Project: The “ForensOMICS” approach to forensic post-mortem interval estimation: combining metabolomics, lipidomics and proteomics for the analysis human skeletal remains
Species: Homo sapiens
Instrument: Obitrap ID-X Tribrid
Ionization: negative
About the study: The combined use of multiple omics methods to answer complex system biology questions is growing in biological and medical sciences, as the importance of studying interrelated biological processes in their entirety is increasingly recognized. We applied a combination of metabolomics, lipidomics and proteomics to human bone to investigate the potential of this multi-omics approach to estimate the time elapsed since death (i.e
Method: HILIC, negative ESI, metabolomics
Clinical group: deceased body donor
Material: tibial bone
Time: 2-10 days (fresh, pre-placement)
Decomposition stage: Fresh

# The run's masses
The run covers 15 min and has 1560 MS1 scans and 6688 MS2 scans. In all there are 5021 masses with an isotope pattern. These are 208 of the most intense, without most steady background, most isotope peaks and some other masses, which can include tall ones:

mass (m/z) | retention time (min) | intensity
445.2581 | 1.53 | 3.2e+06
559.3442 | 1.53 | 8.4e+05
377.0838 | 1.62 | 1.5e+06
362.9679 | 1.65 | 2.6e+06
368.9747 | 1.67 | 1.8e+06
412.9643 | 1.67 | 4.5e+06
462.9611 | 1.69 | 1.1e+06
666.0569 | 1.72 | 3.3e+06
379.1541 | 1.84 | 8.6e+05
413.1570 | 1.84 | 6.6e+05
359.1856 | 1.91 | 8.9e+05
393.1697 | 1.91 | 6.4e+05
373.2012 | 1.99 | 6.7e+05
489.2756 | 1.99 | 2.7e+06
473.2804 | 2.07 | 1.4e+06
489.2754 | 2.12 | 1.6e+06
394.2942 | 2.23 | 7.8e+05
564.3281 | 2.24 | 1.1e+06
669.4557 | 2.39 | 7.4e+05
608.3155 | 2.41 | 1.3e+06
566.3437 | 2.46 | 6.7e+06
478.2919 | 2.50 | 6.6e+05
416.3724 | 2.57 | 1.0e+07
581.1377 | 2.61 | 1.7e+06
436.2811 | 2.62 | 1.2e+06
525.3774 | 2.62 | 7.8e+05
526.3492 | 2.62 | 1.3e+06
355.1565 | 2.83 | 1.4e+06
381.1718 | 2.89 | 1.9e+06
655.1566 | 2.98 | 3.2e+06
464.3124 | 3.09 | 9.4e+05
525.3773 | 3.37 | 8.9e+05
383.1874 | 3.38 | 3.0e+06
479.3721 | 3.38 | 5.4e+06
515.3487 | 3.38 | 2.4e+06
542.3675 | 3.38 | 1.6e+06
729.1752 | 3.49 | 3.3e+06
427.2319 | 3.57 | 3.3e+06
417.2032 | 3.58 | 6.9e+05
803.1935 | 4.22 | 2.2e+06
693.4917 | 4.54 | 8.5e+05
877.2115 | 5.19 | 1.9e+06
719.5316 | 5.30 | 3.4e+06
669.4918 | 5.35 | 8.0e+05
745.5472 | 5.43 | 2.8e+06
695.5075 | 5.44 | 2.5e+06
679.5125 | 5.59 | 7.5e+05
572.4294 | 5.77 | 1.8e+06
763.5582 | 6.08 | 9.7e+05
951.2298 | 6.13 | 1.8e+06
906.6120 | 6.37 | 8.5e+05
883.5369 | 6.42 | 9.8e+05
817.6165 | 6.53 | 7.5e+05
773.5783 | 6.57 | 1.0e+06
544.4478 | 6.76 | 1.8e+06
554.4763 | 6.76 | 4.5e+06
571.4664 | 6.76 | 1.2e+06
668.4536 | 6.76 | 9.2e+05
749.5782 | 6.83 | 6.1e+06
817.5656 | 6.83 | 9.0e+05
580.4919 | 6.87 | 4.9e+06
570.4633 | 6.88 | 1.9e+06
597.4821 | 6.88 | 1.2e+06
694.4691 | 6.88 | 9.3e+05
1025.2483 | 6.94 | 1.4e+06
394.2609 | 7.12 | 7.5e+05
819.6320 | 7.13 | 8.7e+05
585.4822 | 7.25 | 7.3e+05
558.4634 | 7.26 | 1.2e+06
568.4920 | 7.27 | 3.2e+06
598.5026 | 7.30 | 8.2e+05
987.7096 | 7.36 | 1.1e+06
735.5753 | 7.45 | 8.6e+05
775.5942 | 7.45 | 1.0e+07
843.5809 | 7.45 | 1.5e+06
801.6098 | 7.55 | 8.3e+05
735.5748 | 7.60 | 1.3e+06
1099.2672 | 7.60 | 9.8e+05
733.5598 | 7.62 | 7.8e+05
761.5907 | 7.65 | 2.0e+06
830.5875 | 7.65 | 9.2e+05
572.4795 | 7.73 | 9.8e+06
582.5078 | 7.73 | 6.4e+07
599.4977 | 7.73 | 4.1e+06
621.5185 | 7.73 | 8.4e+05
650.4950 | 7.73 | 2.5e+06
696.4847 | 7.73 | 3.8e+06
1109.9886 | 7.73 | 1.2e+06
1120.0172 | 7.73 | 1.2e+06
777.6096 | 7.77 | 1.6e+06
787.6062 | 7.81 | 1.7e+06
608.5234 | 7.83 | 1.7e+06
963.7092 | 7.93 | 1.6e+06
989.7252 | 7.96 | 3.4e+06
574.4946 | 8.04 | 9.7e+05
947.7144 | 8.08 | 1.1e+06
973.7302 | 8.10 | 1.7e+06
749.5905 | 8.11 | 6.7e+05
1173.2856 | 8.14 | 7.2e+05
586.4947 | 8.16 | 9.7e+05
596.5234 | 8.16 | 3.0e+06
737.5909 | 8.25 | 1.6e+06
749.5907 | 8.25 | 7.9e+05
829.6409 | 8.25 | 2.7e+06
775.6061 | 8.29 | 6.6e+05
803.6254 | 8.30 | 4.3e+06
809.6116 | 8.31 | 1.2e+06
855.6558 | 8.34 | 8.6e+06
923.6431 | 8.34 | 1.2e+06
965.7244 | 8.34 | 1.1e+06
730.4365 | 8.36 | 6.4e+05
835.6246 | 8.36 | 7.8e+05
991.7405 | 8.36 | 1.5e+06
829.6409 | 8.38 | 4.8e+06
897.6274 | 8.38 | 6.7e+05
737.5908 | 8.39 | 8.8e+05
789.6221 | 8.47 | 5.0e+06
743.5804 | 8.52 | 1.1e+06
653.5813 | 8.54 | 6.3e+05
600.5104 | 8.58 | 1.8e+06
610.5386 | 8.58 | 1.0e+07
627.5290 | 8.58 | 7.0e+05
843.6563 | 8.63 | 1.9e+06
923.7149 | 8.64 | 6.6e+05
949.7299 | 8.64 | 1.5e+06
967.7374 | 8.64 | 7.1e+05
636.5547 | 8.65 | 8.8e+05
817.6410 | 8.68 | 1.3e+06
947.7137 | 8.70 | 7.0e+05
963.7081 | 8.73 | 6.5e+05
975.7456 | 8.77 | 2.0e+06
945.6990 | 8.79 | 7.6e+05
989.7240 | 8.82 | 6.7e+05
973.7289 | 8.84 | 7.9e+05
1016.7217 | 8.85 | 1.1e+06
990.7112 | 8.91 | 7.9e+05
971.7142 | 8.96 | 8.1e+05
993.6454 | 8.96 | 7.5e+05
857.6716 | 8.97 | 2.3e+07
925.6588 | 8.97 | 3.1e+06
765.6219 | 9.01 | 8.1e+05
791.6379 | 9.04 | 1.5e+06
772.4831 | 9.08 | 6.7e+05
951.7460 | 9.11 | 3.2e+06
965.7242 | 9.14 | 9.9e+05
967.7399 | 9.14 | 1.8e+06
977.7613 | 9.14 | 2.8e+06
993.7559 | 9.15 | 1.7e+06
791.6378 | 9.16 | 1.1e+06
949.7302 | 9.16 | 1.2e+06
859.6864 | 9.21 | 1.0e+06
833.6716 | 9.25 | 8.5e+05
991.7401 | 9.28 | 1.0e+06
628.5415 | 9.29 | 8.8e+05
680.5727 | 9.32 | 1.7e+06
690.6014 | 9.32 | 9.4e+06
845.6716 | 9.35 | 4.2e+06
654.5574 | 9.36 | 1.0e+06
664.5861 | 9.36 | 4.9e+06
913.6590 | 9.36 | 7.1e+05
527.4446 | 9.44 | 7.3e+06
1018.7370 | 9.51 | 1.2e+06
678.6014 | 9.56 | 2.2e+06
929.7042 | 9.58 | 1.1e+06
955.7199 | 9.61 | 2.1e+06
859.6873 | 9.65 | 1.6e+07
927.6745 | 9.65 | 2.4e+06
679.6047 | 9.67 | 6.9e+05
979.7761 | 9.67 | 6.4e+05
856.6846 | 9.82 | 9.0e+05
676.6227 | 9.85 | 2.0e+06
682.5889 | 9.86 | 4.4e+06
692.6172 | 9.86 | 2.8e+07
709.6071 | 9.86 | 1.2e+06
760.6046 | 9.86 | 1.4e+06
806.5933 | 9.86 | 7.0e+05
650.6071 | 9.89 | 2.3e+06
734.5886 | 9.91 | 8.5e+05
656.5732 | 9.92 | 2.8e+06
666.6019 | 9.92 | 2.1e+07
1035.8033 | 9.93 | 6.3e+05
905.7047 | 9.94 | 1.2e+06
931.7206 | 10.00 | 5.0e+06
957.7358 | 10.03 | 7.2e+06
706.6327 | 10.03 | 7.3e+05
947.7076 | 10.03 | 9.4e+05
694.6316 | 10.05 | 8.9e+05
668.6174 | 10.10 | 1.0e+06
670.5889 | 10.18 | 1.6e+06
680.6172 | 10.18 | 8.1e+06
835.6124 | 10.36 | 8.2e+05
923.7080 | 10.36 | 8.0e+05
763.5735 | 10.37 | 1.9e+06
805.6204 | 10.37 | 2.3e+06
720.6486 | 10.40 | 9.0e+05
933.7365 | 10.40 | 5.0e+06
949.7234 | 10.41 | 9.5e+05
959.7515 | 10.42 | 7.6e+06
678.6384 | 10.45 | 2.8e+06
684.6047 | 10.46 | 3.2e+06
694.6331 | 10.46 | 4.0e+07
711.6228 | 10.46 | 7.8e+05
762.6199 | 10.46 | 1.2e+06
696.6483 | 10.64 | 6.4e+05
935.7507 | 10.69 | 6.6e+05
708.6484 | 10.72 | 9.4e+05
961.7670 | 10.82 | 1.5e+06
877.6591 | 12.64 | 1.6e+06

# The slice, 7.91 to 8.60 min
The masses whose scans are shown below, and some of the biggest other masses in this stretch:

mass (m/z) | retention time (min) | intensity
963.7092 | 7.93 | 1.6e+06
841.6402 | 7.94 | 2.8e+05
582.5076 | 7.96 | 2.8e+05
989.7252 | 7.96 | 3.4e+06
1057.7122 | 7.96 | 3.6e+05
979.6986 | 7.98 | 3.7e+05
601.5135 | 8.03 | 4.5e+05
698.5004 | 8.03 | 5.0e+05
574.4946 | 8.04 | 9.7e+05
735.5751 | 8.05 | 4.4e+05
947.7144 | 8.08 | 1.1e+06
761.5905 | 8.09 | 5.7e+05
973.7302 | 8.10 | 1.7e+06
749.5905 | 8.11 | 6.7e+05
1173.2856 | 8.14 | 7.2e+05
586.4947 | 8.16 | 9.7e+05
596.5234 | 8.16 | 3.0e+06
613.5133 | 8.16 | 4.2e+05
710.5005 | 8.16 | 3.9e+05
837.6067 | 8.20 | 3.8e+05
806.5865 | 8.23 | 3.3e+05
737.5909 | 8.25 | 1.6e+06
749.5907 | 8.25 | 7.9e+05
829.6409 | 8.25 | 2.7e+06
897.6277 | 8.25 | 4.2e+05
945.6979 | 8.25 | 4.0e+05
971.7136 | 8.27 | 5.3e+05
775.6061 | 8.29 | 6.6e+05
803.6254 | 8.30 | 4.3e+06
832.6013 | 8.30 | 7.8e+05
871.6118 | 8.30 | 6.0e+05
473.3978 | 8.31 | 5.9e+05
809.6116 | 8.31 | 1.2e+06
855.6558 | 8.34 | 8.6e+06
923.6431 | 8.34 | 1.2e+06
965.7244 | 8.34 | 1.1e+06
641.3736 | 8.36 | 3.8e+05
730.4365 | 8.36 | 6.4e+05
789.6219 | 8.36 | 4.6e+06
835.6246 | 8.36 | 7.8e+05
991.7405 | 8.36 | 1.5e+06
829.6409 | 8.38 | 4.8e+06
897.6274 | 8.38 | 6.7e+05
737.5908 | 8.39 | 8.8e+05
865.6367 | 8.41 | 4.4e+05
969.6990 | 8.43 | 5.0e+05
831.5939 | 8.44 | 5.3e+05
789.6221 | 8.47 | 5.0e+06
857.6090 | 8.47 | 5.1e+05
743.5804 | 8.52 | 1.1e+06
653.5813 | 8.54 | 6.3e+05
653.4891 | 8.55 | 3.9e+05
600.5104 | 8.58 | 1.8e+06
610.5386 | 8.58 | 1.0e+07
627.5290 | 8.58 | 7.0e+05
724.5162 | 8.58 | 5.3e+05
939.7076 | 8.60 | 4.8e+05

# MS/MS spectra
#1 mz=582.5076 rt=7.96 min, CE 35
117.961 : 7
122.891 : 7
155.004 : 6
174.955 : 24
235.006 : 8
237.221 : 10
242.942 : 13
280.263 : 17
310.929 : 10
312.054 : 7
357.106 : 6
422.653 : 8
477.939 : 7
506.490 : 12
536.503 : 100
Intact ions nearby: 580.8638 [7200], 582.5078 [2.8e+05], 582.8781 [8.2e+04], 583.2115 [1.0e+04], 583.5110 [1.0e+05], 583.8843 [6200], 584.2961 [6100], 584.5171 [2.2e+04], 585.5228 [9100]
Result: Composition C35H68NO5-; not identified further. Confidence 1.00.
Annotated peaks: m/z 237.221 C16H29O-; m/z 280.263 C18H34NO-; m/z 506.490 C33H64NO2-; m/z 536.503 C34H66NO3-

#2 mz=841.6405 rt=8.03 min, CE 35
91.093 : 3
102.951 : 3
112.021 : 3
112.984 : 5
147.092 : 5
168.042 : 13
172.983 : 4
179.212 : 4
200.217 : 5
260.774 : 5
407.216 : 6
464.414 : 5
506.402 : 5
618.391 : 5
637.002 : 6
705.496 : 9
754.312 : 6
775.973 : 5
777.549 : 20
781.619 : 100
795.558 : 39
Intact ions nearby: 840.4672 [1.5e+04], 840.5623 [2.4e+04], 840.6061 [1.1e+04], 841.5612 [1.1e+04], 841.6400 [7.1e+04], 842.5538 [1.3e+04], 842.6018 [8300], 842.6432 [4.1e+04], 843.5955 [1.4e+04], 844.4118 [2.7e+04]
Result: Level 4: C47H90N2O8P-.
Annotated peaks: m/z 147.092 C9H11N2-; m/z 168.042 C4H11NO4P-; m/z 781.619 C45H86N2O6P-

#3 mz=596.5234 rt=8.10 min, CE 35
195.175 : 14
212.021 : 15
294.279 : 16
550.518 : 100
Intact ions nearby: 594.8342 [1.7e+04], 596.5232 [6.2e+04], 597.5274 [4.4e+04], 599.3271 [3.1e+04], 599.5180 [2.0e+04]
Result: Composition C36H70NO5-; not identified further. Confidence 0.93.
Annotated peaks: m/z 195.175 C13H23O-; m/z 294.279 C19H36NO-; m/z 550.518 C35H68NO3-

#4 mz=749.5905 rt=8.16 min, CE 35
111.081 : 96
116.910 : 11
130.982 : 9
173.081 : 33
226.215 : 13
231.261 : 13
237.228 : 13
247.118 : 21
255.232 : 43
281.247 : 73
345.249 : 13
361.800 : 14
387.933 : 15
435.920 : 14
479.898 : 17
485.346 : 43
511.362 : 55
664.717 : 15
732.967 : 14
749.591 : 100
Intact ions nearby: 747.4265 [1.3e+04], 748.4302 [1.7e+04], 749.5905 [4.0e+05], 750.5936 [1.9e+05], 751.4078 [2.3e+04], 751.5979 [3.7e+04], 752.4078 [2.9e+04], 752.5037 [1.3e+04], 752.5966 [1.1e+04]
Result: Ion C45H81O8-, likely [M-H]- of C45H82O8; structure open. Confidence 0.95.
Annotated peaks: m/z 111.081 C7H11O-; m/z 173.081 C8H13O4-; m/z 247.118 C11H19O6-; m/z 255.232 C16H31O2-; m/z 281.247 C18H33O2-; m/z 485.346 C27H49O7-; m/z 511.362 C29H51O7-; m/z 749.591 C45H81O8- precursor

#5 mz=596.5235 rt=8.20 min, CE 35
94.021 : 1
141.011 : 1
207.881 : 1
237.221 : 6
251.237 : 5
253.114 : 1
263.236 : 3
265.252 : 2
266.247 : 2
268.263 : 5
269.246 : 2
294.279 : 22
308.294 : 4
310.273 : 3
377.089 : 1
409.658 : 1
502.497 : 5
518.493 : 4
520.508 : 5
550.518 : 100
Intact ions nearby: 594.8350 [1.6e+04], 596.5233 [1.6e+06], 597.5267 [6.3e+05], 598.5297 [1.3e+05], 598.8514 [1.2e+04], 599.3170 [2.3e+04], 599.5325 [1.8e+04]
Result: [M+HCOO]- of Cer 35:1;O2, C35H69NO3; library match, given at the level the spectrum supports.
Annotated peaks: m/z 237.221 C16H29O-; m/z 251.237 C17H31O-; m/z 263.236 C18H31O-; m/z 268.263 C17H34NO-; m/z 269.246 C17H33O2-; m/z 294.279 C19H36NO-; m/z 502.497 C34H64NO-; m/z 550.518 C35H68NO3-

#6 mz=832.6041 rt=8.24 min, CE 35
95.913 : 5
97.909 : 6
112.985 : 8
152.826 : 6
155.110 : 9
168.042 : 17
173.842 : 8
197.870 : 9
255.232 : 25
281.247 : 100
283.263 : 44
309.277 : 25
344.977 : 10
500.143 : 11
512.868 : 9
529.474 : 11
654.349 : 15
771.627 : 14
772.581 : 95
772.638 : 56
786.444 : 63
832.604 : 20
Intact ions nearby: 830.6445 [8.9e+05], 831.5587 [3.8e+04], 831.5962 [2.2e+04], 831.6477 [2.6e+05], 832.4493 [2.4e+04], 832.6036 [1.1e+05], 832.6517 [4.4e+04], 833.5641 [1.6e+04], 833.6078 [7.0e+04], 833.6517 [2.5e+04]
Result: [M+HCOO]- of PC 36:1, C44H86NO8P (rule-based lipid annotation).
Annotated peaks: m/z 168.042 C4H11NO4P-; m/z 255.232 C16H31O2-; m/z 281.247 C18H33O2-; m/z 283.263 C18H35O2-; m/z 309.277 C20H37O2-; m/z 529.474 C32H66O3P-; m/z 772.581 C43H83NO8P-; m/z 832.604 C45H87NO10P- precursor

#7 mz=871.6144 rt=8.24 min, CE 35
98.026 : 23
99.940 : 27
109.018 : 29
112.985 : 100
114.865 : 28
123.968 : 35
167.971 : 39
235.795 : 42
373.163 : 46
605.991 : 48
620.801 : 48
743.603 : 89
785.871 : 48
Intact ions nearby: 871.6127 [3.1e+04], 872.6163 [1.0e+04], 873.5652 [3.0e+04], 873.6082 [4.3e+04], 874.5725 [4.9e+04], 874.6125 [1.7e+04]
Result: Composition C45H89N2NaO10P-; not identified further. This ion alone may not settle the call. Confidence 0.95.
Annotated peaks: m/z 112.985 C2H2NaO4-; m/z 167.971 C2H3NO6P-

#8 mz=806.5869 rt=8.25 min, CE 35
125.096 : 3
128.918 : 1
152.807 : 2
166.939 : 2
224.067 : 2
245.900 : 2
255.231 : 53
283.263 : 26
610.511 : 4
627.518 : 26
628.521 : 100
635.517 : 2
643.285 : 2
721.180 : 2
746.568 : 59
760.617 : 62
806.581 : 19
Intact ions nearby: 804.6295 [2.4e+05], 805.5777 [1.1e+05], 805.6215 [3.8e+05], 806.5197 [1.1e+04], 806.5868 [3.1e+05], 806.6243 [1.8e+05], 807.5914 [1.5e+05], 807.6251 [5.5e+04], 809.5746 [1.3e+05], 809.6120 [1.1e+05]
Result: The fragments point to phosphatidylcholine: PC 16:0_18:0, C42H84NO8P, [M+HCOO]-.
Annotated peaks: m/z 255.231 C16H31O2-; m/z 283.263 C18H35O2-; m/z 627.518 C37H71O7-; m/z 746.568 C41H81NO8P-; m/z 806.581 C43H85NO10P- precursor

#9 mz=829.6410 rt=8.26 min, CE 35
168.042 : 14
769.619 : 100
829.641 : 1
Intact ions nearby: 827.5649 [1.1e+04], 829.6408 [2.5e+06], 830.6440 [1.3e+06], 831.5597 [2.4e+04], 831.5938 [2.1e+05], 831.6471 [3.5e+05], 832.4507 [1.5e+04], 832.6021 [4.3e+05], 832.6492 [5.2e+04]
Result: Lipid SM 40:2;O2 (C45H89N2O6P, [M+HCOO]-); chains and positions are not fixed. Confidence 0.91.
Annotated peaks: m/z 168.042 C4H11NO4P-; m/z 769.619 C44H86N2O6P-; m/z 829.641 C46H90N2O8P- precursor

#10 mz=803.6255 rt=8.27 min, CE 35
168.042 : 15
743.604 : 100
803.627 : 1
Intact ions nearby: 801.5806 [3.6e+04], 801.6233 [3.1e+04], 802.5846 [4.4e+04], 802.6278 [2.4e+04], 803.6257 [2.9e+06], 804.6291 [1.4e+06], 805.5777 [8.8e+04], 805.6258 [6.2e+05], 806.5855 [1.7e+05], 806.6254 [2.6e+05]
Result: Lipid SM 38:1;O2 (C43H87N2O6P, [M+HCOO]-); chains and positions are not fixed. Confidence 0.99.
Annotated peaks: m/z 168.042 C4H11NO4P-; m/z 743.604 C42H84N2O6P-; m/z 803.627 C44H88N2O8P- precursor

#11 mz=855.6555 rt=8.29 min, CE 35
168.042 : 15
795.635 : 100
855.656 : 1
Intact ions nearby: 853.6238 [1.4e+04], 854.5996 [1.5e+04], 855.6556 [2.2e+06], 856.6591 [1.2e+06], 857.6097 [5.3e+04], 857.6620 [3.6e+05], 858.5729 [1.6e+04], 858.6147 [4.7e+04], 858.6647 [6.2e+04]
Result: Lipid SM 42:3;O2 (C47H91N2O6P, [M+HCOO]-); chains and positions are not fixed. Confidence 0.98.
Annotated peaks: m/z 168.042 C4H11NO4P-; m/z 795.635 C46H88N2O6P-; m/z 855.656 C48H92N2O8P- precursor

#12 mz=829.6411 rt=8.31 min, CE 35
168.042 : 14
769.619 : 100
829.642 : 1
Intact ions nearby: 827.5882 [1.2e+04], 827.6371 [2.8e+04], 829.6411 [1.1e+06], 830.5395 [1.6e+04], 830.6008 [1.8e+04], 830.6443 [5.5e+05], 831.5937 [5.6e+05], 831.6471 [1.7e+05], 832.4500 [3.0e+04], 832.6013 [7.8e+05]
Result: Lipid SM 40:2;O2 (C45H89N2O6P, [M+HCOO]-); chains and positions are not fixed. Confidence 0.91.
Annotated peaks: m/z 168.042 C4H11NO4P-; m/z 769.619 C44H86N2O6P-; m/z 829.642 C46H90N2O8P- precursor

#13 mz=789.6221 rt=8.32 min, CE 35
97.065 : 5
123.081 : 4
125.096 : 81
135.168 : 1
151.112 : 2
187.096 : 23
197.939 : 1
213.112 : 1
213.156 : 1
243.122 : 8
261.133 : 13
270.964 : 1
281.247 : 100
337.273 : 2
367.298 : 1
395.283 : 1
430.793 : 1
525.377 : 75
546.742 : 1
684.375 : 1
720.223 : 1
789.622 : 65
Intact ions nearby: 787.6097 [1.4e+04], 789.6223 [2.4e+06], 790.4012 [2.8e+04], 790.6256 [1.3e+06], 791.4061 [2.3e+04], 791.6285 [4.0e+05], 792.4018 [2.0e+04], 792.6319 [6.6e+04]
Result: Tentative composition C48H85O8-.
Annotated peaks: m/z 97.065 C6H9O-; m/z 123.081 C8H11O-; m/z 125.096 C8H13O-; m/z 187.096 C9H15O4-; m/z 243.122 C12H19O5-; m/z 261.133 C12H21O6-; m/z 281.247 C18H33O2-; m/z 525.377 C30H53O7-; m/z 789.622 C48H85O8- precursor

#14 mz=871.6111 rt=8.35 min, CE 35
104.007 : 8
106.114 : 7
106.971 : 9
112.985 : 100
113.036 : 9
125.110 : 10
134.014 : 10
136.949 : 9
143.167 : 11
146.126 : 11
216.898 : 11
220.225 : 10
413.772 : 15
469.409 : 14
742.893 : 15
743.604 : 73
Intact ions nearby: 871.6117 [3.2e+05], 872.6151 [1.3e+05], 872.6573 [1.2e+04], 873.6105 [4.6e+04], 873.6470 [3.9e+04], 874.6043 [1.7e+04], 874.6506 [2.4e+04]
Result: Appears at about the same time as scan 10, and the two masses fit one molecule, C43H87N2O6P, as [M+HCOO]- there and [M+HCOO+HCOONa]- here. That would make the ion C45H89N2NaO10P-.
Annotated peaks: m/z 112.985 C2H2NaO4-; m/z 469.409 C29H54N2NaO-

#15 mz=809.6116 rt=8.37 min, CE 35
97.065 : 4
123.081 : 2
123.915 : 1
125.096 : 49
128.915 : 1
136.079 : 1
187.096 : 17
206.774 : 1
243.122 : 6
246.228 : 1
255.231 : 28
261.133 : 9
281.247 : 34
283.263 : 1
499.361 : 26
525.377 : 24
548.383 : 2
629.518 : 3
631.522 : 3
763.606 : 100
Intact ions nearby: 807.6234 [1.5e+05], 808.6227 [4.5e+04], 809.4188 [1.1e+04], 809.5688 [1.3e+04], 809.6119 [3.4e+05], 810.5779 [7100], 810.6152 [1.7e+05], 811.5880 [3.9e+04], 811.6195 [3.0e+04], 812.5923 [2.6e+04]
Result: Composition C47H85O10-; not identified further. Confidence 1.00. Class: Glycerolipids.
Annotated peaks: m/z 125.096 C8H13O-; m/z 187.096 C9H15O4-; m/z 243.122 C12H19O5-; m/z 255.231 C16H31O2-; m/z 261.133 C12H21O6-; m/z 281.247 C18H33O2-; m/z 499.361 C28H51O7-; m/z 525.377 C30H53O7-; m/z 763.606 C46H83O8-

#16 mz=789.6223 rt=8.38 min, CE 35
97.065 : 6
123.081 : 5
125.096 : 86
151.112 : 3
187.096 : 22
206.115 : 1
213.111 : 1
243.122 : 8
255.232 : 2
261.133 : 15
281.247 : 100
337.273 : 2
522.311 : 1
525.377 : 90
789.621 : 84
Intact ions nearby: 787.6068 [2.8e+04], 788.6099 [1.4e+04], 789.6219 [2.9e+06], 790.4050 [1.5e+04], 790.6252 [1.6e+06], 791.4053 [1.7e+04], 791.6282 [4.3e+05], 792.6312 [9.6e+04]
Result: Tentative composition C48H85O8-.
Annotated peaks: m/z 97.065 C6H9O-; m/z 123.081 C8H11O-; m/z 125.096 C8H13O-; m/z 187.096 C9H15O4-; m/z 243.122 C12H19O5-; m/z 261.133 C12H21O6-; m/z 281.247 C18H33O2-; m/z 525.377 C30H53O7-; m/z 789.621 C48H85O8- precursor

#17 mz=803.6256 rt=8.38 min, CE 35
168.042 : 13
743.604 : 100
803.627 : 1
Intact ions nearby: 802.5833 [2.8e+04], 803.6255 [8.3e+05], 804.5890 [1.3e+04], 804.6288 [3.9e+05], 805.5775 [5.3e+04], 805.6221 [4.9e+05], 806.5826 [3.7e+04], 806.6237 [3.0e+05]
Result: Lipid SM 38:1;O2 (C43H87N2O6P, [M+HCOO]-); chains and positions are not fixed. Confidence 0.99.
Annotated peaks: m/z 168.042 C4H11NO4P-; m/z 743.604 C42H84N2O6P-; m/z 803.627 C44H88N2O8P- precursor

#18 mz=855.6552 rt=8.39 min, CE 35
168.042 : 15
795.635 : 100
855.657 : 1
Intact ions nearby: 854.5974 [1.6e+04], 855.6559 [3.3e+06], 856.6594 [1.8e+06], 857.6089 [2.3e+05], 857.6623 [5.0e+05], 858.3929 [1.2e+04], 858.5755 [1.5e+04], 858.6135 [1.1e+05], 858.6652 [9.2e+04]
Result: Lipid SM 42:3;O2 (C47H91N2O6P, [M+HCOO]-); chains and positions are not fixed. Confidence 0.98.
Annotated peaks: m/z 168.042 C4H11NO4P-; m/z 795.635 C46H88N2O6P-; m/z 855.657 C48H92N2O8P- precursor

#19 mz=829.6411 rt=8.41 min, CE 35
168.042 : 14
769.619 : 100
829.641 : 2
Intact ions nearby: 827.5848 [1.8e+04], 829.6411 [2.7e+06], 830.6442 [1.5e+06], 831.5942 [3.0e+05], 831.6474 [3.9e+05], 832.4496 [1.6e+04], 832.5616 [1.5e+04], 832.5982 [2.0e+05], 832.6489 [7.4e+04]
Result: Lipid SM 40:2;O2 (C45H89N2O6P, [M+HCOO]-); chains and positions are not fixed. Confidence 0.91.
Annotated peaks: m/z 168.042 C4H11NO4P-; m/z 769.619 C44H86N2O6P-; m/z 829.641 C46H90N2O8P- precursor

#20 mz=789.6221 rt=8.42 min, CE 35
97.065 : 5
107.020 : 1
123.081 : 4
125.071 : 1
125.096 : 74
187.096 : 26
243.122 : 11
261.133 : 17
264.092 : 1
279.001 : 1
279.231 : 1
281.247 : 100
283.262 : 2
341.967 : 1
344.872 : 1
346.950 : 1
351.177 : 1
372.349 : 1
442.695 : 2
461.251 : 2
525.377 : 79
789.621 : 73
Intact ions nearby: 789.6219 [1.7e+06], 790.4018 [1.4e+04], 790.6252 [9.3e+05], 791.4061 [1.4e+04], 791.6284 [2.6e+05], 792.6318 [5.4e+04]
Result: Tentative composition C48H85O8-.
Annotated peaks: m/z 97.065 C6H9O-; m/z 123.081 C8H11O-; m/z 125.096 C8H13O-; m/z 187.096 C9H15O4-; m/z 243.122 C12H19O5-; m/z 261.133 C12H21O6-; m/z 281.247 C18H33O2-; m/z 525.377 C30H53O7-; m/z 789.621 C48H85O8- precursor

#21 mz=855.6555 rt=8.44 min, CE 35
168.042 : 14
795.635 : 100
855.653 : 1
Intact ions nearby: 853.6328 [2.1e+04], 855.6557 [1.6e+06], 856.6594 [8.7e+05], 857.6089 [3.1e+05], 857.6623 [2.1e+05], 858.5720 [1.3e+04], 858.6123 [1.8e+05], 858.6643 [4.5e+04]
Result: Ion C48H92N2O8P-, likely [M+HCOO]- of C47H91N2O6P; structure open. Confidence 0.99.
Annotated peaks: m/z 168.042 C4H11NO4P-; m/z 795.635 C46H88N2O6P-; m/z 855.653 C48H92N2O8P- precursor

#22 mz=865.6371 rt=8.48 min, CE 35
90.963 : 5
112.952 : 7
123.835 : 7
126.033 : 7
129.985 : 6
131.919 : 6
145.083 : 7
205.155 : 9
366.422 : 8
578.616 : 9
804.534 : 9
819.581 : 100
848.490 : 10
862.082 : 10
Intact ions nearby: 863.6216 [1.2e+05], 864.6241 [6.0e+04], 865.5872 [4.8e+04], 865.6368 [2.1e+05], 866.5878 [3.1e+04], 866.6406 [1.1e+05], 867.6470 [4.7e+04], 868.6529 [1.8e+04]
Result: Composition C47H91N2NaO8P-; not identified further. This ion alone may not settle the call. Confidence 0.92.
Annotated peaks: m/z 819.581 C46H85NaO8P-

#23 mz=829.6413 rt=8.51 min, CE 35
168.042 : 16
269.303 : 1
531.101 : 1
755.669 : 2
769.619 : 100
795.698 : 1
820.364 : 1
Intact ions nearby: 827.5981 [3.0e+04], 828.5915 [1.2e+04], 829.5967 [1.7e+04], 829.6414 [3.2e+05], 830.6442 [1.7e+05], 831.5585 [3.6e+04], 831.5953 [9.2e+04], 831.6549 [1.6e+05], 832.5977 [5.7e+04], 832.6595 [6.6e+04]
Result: SM 40:2;O2, C45H89N2O6P, [M+HCOO]-; sphingomyelin by its class-specific fragments.
Annotated peaks: m/z 168.042 C4H11NO4P-; m/z 769.619 C44H86N2O6P-

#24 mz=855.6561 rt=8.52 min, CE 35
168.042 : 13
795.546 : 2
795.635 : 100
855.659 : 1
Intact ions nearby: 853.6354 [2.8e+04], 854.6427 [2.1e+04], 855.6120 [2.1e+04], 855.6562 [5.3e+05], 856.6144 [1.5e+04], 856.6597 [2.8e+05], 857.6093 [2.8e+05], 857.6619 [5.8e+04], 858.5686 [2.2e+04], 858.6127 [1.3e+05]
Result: Lipid SM 42:3;O2 (C47H91N2O6P, [M+HCOO]-); chains and positions are not fixed. Confidence 0.98.
Annotated peaks: m/z 168.042 C4H11NO4P-; m/z 795.635 C46H88N2O6P-; m/z 855.659 C48H92N2O8P- precursor

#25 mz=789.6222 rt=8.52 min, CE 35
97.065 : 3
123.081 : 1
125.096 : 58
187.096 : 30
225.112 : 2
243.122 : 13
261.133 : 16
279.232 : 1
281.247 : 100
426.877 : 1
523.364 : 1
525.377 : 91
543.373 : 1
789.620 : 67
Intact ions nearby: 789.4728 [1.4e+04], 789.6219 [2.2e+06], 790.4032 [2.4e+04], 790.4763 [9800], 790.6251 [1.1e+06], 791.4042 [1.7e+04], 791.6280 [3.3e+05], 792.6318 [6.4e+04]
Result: Tentative composition C48H85O8-.
Annotated peaks: m/z 125.096 C8H13O-; m/z 187.096 C9H15O4-; m/z 243.122 C12H19O5-; m/z 261.133 C12H21O6-; m/z 281.247 C18H33O2-; m/z 525.377 C30H53O7-; m/z 789.620 C48H85O8- precursor

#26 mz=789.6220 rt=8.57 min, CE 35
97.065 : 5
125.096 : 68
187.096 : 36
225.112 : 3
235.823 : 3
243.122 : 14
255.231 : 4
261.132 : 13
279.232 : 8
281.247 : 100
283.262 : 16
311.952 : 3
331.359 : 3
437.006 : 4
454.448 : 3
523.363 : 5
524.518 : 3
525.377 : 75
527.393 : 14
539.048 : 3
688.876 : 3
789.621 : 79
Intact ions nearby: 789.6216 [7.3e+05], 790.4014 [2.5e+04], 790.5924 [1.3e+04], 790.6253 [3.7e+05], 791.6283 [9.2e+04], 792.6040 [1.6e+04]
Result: Tentative composition C48H85O8-.
Annotated peaks: m/z 97.065 C6H9O-; m/z 125.096 C8H13O-; m/z 187.096 C9H15O4-; m/z 243.122 C12H19O5-; m/z 261.132 C12H21O6-; m/z 279.232 C18H31O2-; m/z 281.247 C18H33O2-; m/z 283.262 C18H35O2-; m/z 523.363 C30H51O7-; m/z 525.377 C30H53O7-; m/z 527.393 C30H55O7-; m/z 789.621 C48H85O8- precursor

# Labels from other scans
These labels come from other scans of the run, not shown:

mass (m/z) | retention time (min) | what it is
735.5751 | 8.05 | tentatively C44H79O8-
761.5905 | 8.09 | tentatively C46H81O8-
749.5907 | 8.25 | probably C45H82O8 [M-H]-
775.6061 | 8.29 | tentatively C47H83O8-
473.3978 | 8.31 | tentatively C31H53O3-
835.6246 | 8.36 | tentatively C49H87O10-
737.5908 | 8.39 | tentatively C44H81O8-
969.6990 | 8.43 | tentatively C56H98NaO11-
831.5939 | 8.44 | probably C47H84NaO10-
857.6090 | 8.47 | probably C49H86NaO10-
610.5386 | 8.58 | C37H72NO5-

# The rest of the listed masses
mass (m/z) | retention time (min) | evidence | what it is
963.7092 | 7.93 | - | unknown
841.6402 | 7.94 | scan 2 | C47H90N2O8P-
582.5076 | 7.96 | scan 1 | C35H68NO5-
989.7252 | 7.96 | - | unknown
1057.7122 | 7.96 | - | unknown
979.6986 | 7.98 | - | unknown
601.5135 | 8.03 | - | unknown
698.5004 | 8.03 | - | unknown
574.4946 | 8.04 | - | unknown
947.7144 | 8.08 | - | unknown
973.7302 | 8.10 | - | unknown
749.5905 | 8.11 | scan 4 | probably C45H82O8 [M-H]-
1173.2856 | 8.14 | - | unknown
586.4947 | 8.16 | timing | probably [M+Cl]- of the molecule that gives 596.5234 (putatively Cer 35:1;O2)
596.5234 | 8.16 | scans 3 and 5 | putatively Cer 35:1;O2, C35H69NO3 [M+HCOO]-
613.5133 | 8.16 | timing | probably [M+NO3]- of the molecule that gives 596.5234 (putatively Cer 35:1;O2)
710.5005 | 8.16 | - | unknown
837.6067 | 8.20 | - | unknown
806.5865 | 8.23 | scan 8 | PC 16:0_18:0, C42H84NO8P [M+HCOO]-
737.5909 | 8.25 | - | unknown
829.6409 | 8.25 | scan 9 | SM 40:2;O2, C45H89N2O6P [M+HCOO]-
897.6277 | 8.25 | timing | probably [M+HCOO+HCOONa]- of the molecule that gives 829.6409 (SM 40:2;O2)
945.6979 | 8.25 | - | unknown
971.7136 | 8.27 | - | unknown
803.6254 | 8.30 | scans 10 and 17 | SM 38:1;O2, C43H87N2O6P [M+HCOO]-
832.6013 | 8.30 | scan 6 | PC 36:1, C44H86NO8P [M+HCOO]-
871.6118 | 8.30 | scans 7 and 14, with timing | probably [M+HCOO+HCOONa]- of the molecule that gives 803.6254 (SM 38:1;O2)
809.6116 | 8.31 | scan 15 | C47H85O10-
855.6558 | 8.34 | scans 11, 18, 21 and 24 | SM 42:3;O2, C47H91N2O6P [M+HCOO]-
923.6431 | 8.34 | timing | probably [M+HCOO+HCOONa]- of the molecule that gives 855.6558 (SM 42:3;O2)
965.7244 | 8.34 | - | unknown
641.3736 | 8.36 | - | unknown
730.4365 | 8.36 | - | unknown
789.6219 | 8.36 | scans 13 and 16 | tentatively C48H85O8-
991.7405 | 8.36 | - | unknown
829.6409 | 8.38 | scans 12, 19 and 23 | SM 40:2;O2, C45H89N2O6P [M+HCOO]-
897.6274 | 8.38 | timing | probably [M+HCOO+HCOONa]- of the molecule that gives 829.6409 (SM 40:2;O2)
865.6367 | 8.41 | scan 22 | probably C47H91N2NaO8P-
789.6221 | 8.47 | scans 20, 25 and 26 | tentatively C48H85O8-
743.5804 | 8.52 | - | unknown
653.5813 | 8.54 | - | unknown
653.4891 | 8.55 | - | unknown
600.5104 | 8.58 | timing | probably [M+Cl]- of the molecule that gives 610.5386 (C36H71NO3)
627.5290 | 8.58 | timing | probably [M+NO3]- of the molecule that gives 610.5386 (C36H71NO3)
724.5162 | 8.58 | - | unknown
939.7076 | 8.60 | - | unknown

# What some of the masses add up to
- At 8.16 min, 3 masses probably come from one molecule, putatively Cer 35:1;O2 (C35H69NO3): 596.5234 [M+HCOO]-, 586.4947 [M+Cl]- and 613.5133 [M+NO3]-.
- At 8.25 min, 2 masses probably come from one molecule, SM 40:2;O2 (C45H89N2O6P): 829.6409 [M+HCOO]- and 897.6277 [M+HCOO+HCOONa]-.
- At 8.30 min, 2 masses probably come from one molecule, SM 38:1;O2 (C43H87N2O6P): 803.6254 [M+HCOO]- and 871.6118 [M+HCOO+HCOONa]-.
- At 8.34 min, 2 masses probably come from one molecule, SM 42:3;O2 (C47H91N2O6P): 855.6558 [M+HCOO]- and 923.6431 [M+HCOO+HCOONa]-.
- At 8.38 min, 2 masses probably come from one molecule, SM 40:2;O2 (C45H89N2O6P): 829.6409 [M+HCOO]- and 897.6274 [M+HCOO+HCOONa]-.
- At 8.58 min, 3 masses probably come from one molecule, C36H71NO3: 610.5386 [M+HCOO]-, 600.5104 [M+Cl]- and 627.5290 [M+NO3]-.